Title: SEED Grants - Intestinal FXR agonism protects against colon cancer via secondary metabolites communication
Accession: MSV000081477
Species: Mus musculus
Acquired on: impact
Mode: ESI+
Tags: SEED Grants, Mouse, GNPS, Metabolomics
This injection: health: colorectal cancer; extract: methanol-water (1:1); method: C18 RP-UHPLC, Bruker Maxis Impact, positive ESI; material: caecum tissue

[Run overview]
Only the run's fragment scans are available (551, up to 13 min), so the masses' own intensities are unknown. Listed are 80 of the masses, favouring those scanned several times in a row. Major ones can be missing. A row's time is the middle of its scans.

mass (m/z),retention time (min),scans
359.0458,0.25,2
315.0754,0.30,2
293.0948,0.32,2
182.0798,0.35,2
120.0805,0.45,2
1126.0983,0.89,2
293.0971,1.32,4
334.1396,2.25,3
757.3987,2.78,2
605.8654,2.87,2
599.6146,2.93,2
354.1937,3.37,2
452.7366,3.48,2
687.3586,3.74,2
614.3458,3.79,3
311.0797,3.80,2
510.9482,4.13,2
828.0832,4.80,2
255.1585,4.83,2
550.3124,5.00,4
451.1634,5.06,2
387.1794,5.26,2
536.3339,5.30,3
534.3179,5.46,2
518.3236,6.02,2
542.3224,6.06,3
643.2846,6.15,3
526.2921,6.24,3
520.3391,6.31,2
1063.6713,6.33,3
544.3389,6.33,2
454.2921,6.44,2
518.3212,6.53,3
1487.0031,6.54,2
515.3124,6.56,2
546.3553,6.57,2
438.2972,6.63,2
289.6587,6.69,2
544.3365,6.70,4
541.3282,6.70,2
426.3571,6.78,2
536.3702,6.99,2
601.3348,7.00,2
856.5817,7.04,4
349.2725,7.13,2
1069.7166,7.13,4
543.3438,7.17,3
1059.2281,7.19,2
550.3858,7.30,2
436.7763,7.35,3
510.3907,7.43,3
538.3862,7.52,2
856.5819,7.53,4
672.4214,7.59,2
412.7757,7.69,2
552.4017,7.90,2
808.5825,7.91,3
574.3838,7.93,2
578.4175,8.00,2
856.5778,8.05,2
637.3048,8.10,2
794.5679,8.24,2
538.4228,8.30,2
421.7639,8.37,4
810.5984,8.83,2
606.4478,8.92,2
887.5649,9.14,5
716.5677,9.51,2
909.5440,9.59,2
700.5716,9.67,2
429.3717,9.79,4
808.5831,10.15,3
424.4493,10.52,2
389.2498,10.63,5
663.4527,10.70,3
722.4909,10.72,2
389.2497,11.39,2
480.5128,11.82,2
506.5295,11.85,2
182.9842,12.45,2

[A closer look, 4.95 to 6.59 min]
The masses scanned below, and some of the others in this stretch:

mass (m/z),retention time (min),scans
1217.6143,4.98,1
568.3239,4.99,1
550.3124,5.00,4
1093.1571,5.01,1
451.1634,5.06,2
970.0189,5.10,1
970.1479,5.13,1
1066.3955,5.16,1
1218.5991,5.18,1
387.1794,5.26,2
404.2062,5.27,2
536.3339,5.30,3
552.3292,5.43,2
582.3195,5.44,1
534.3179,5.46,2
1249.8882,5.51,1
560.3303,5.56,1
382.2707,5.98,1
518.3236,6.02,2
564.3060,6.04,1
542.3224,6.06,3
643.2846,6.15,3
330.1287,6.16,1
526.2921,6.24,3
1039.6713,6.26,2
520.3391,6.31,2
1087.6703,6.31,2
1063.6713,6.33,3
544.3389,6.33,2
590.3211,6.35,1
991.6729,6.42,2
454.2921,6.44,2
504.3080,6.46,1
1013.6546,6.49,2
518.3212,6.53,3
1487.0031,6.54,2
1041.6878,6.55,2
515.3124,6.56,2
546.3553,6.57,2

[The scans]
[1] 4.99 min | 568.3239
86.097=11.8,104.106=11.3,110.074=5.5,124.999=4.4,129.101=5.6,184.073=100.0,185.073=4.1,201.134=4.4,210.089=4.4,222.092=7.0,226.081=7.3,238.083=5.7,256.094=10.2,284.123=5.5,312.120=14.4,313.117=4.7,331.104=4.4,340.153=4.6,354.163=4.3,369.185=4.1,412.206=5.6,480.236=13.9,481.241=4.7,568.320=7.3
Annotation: Likely formula C26H50NO10P ([M+H]+, ion C26H51NO10P+). Likely class: Glycerophospholipids.
Chance of each structure for C26H50NO10P [M+H]+: CCCCCC(C=CC=CCCCCCCCC(=O)OC(COO)COP(=O)([O-])OCC[N+](C)(C)C)OO (in silico), p=0.04; CCCCCC=CC=CC(CCCCCCCC(=O)OC(COO)COP(=O)([O-])OCC[N+](C)(C)C)OO (in silico), p=0.04; CCCCCC(C=CC=CCCCCCCCC(=O)OCC(COP(=O)([O-])OCC[N+](C)(C)C)OO)OO (in silico), p=0.03; none of these, p=0.89
Peak formulas, by exact mass: 568.320: C26H51NO10P+ (precursor); 480.236: C21H39NO9P+; 312.120: C11H23NO7P+; 256.094: C8H19NO6P+; 238.083: C8H17NO5P+; 222.092: C15H12NO+; 210.089: C7H17NO4P+; 124.999: C2H6O4P+; 104.106: C5H14NO+

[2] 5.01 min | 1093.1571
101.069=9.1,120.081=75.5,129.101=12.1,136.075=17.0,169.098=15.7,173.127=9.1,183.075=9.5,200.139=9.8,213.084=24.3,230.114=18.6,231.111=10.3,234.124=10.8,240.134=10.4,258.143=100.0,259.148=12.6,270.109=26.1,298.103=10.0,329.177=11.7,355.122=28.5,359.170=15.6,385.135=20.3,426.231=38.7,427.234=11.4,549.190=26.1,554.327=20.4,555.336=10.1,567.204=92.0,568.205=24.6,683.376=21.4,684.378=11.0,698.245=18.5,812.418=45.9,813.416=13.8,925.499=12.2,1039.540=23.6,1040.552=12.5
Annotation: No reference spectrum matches. Formula: undetermined. By mass alone: 120.081 C8H10N+.

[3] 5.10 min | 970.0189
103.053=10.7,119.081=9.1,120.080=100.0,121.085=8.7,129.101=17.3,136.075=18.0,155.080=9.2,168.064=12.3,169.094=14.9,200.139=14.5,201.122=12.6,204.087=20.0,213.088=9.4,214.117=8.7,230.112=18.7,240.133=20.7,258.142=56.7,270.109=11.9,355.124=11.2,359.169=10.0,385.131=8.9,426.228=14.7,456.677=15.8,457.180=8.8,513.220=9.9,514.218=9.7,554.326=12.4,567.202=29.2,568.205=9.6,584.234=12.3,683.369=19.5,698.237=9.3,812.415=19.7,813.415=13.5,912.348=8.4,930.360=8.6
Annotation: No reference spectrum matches. Formula: undetermined. By mass alone: 119.081 C4H11N2O2+, 103.053 C8H7+.

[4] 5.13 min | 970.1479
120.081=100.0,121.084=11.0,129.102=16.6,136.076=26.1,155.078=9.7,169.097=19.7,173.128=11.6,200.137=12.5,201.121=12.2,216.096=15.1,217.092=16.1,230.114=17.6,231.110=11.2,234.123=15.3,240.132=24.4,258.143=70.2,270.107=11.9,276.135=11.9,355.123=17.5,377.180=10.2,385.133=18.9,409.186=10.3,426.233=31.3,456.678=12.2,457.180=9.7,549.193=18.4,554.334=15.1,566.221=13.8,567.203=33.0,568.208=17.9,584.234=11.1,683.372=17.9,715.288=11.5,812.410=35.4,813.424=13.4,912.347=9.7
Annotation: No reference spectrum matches. Formula: undetermined. By mass alone: 136.076 C8H10NO+, 129.102 C6H13N2O+, 120.081 C8H10N+.

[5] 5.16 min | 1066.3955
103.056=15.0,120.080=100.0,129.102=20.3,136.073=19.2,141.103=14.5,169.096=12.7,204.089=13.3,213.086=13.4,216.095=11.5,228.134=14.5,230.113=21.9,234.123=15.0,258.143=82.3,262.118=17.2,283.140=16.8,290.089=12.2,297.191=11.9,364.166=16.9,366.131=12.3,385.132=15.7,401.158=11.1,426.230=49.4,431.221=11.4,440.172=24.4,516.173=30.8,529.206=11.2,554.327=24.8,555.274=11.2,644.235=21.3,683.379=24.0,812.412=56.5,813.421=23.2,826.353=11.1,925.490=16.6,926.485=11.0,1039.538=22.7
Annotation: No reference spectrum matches. Formula: undetermined. By mass alone: 129.102 C6H13N2O+, 120.080 C8H10N+.

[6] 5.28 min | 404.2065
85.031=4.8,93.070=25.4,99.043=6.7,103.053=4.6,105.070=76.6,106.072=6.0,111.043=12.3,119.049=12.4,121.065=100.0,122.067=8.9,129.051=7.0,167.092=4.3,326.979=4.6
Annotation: Likely formula C22H26O6 ([M+NH4]+, ion C22H30NO6+).
Chance of each structure for C22H26O6 [M+NH4]+: Cc1ccc(C2OC3COC(c4ccc(C)cc4)OC3C(C(O)CO)O2)cc1, p=0.46; Cc1ccc(C2OCC(C(O)C(O)C3COC(c4ccc(C)cc4)O3)O2)cc1, p=0.08; Cc1ccccc1C1OC2COC(c3ccccc3C)OC2C(C(O)CO)O1, p=0.05; Cc1ccc(C2OCC(C3OC(c4ccc(C)cc4)OC3C(O)CO)O2)cc1, p=0.05; none of these, p=0.36
Peak formulas, by exact mass: 121.065: C8H9O+; 119.049: C8H7O+; 111.043: C6H7O2+; 105.070: C8H9+; 99.043: C5H7O2+; 93.070: C7H9+

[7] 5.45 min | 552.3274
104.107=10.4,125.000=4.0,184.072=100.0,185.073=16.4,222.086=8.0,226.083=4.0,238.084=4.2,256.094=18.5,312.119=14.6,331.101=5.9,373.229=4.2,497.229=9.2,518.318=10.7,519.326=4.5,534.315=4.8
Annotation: Tentative composition C26H51NO9P+.
Peak formulas, by exact mass: 534.315: C26H49NO8P+; 312.119: C11H23NO7P+; 256.094: C8H19NO6P+; 238.084: C8H17NO5P+; 226.083: C7H17NO5P+; 125.000: C2H6O4P+; 104.107: C5H14NO+

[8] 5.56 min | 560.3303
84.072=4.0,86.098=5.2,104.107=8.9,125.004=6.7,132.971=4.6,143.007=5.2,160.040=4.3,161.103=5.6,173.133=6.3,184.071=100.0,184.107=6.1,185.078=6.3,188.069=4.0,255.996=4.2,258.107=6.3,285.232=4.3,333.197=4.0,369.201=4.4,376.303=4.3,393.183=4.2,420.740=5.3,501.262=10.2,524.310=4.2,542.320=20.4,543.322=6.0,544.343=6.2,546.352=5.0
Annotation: Tentative composition C28H51NO8P+. This scan alone may not settle the call.

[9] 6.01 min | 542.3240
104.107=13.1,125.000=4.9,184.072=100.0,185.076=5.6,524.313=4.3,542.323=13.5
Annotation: Fragments are those of a lysophosphatidylcholine. Mass fits LPC 20:5, C28H48NO7P, as [M+H]+. Double-bond position and branching are not determined.
Peak formulas, by exact mass: 542.323: C28H49NO7P+ (precursor); 524.313: C28H47NO6P+; 125.000: C2H6O4P+; 104.107: C5H14NO+

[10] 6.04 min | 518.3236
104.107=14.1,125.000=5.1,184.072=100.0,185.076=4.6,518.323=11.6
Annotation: lysophosphatidylcholine; LPC 18:3; C26H48NO7P; [M+H]+.
Peak formulas, by exact mass: 518.323: C26H49NO7P+ (precursor); 125.000: C2H6O4P+; 104.107: C5H14NO+

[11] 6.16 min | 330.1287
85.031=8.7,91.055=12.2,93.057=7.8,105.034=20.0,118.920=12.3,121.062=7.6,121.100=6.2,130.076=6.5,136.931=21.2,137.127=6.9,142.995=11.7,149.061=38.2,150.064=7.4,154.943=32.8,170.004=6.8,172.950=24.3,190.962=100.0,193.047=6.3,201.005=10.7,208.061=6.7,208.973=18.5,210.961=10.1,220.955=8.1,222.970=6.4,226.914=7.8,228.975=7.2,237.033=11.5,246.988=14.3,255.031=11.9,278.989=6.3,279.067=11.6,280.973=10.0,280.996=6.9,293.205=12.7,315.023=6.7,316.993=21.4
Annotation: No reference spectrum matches. Formula: undetermined. By mass alone: 121.100 C9H13+, 91.055 C7H7+.

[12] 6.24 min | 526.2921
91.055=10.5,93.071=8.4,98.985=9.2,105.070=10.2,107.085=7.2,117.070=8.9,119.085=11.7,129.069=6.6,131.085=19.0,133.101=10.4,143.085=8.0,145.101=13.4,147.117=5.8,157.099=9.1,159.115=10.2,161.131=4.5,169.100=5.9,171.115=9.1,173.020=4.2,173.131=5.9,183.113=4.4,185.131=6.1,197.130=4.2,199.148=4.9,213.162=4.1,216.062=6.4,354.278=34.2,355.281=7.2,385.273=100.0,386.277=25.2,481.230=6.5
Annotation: lysophosphatidylethanolamine; LPE 22:6; C27H44NO7P; [M+H]+.
Peak formulas, by exact mass: 385.273: C25H37O3+; 354.278: C24H36NO+; 216.062: C5H15NO6P+; 199.148: C15H19+; 197.130: C8H22O3P+; 185.131: C14H17+; 183.113: C7H20O3P+; 173.020: C3H10O6P+; 161.131: C12H17+; 159.115: C12H15+; 147.117: C11H15+; 145.101: C11H13+; 143.085: C11H11+; 133.101: C10H13+; 131.085: C10H11+; 129.069: C10H9+; 119.085: C9H11+; 117.070: C9H9+; 107.085: C8H11+; 105.070: C8H9+; 98.985: H4O4P+

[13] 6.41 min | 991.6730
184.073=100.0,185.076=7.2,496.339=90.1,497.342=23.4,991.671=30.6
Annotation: Ion formula C48H101N2O14P2+; adduct and structure open.

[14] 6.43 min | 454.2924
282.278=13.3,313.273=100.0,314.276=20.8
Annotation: lysophosphatidylethanolamine; LPE 16:0; C21H44NO7P; [M+H]+.
Peak formulas, by exact mass: 313.273: C19H37O3+; 282.278: C18H36NO+

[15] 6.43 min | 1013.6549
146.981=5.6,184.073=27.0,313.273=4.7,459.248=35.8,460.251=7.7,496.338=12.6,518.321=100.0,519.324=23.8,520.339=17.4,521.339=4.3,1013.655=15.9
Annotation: Ion formula C48H100N2NaO14P2+; adduct and structure open.
Peak formulas, by exact mass: 146.981: C2H5NaO4P+

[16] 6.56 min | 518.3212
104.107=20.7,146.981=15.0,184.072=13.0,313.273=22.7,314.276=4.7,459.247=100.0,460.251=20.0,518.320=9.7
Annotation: [M+Na]+ of C24H50NO7P. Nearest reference: LPC 16:0; the fit is partial.
Peak formulas, by exact mass: 518.320: C24H50NNaO7P+ (precursor); 459.247: C21H41NaO7P+; 313.273: C19H37O3+; 146.981: C2H5NaO4P+; 104.107: C5H14NO+

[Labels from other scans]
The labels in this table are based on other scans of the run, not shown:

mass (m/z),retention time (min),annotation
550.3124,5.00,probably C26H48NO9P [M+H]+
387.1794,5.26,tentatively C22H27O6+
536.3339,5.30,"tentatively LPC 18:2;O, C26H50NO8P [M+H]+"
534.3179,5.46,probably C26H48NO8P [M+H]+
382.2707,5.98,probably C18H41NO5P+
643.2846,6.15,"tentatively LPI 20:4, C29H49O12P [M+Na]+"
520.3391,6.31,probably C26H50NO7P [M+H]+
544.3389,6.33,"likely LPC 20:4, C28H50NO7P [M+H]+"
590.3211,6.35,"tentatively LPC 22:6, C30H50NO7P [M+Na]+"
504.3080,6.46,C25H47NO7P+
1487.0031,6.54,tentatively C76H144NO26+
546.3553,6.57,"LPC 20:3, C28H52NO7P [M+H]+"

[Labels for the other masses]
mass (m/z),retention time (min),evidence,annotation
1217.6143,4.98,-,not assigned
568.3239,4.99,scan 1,probably C26H50NO10P [M+H]+
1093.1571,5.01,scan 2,not assigned
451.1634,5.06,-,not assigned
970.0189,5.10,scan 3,not assigned
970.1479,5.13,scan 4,not assigned
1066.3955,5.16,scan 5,not assigned
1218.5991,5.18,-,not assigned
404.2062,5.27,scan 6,probably C22H26O6 [M+NH4]+
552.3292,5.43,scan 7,tentatively C26H51NO9P+
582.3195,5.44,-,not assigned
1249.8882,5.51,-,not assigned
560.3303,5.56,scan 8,tentatively C28H51NO8P+
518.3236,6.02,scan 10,"LPC 18:3, C26H48NO7P [M+H]+"
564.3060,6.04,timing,probably [M+Na]+ of the molecule that gives 542.3224 (LPC 20:5)
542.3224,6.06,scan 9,"LPC 20:5, C28H48NO7P [M+H]+"
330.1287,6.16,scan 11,not assigned
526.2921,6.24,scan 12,"LPE 22:6, C27H44NO7P [M+H]+"
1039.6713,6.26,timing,probably [2M+H]+ of the molecule that gives 520.3391 (C26H50NO7P)
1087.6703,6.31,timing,probably [2M+H]+ of the molecule that gives 544.3389 (likely LPC 20:4)
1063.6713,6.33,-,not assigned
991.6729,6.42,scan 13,C48H101N2O14P2+
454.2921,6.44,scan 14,"LPE 16:0, C21H44NO7P [M+H]+"
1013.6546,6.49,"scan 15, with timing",probably [2M+Na]+ of the molecule that gives 518.3212 (tentatively LPC 16:0 or an isomer)
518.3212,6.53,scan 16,"tentatively LPC 16:0 or an isomer, C24H50NO7P [M+Na]+"
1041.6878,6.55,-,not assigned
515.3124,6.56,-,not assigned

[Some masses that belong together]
- At 6.06 min, 2 masses probably come from one molecule, LPC 20:5 (C28H48NO7P): 542.3224 [M+H]+ and 564.3060 [M+Na]+.
- At 6.31 min, 2 masses probably come from one molecule, C26H50NO7P: 520.3391 [M+H]+ and 1039.6713 [2M+H]+.
- At 6.33 min, 2 masses probably come from one molecule, likely LPC 20:4 (C28H50NO7P): 544.3389 [M+H]+ and 1087.6703 [2M+H]+.
- At 6.53 min, 2 masses probably come from one molecule, tentatively LPC 16:0 or an isomer (C24H50NO7P): 518.3212 [M+Na]+ and 1013.6546 [2M+Na]+.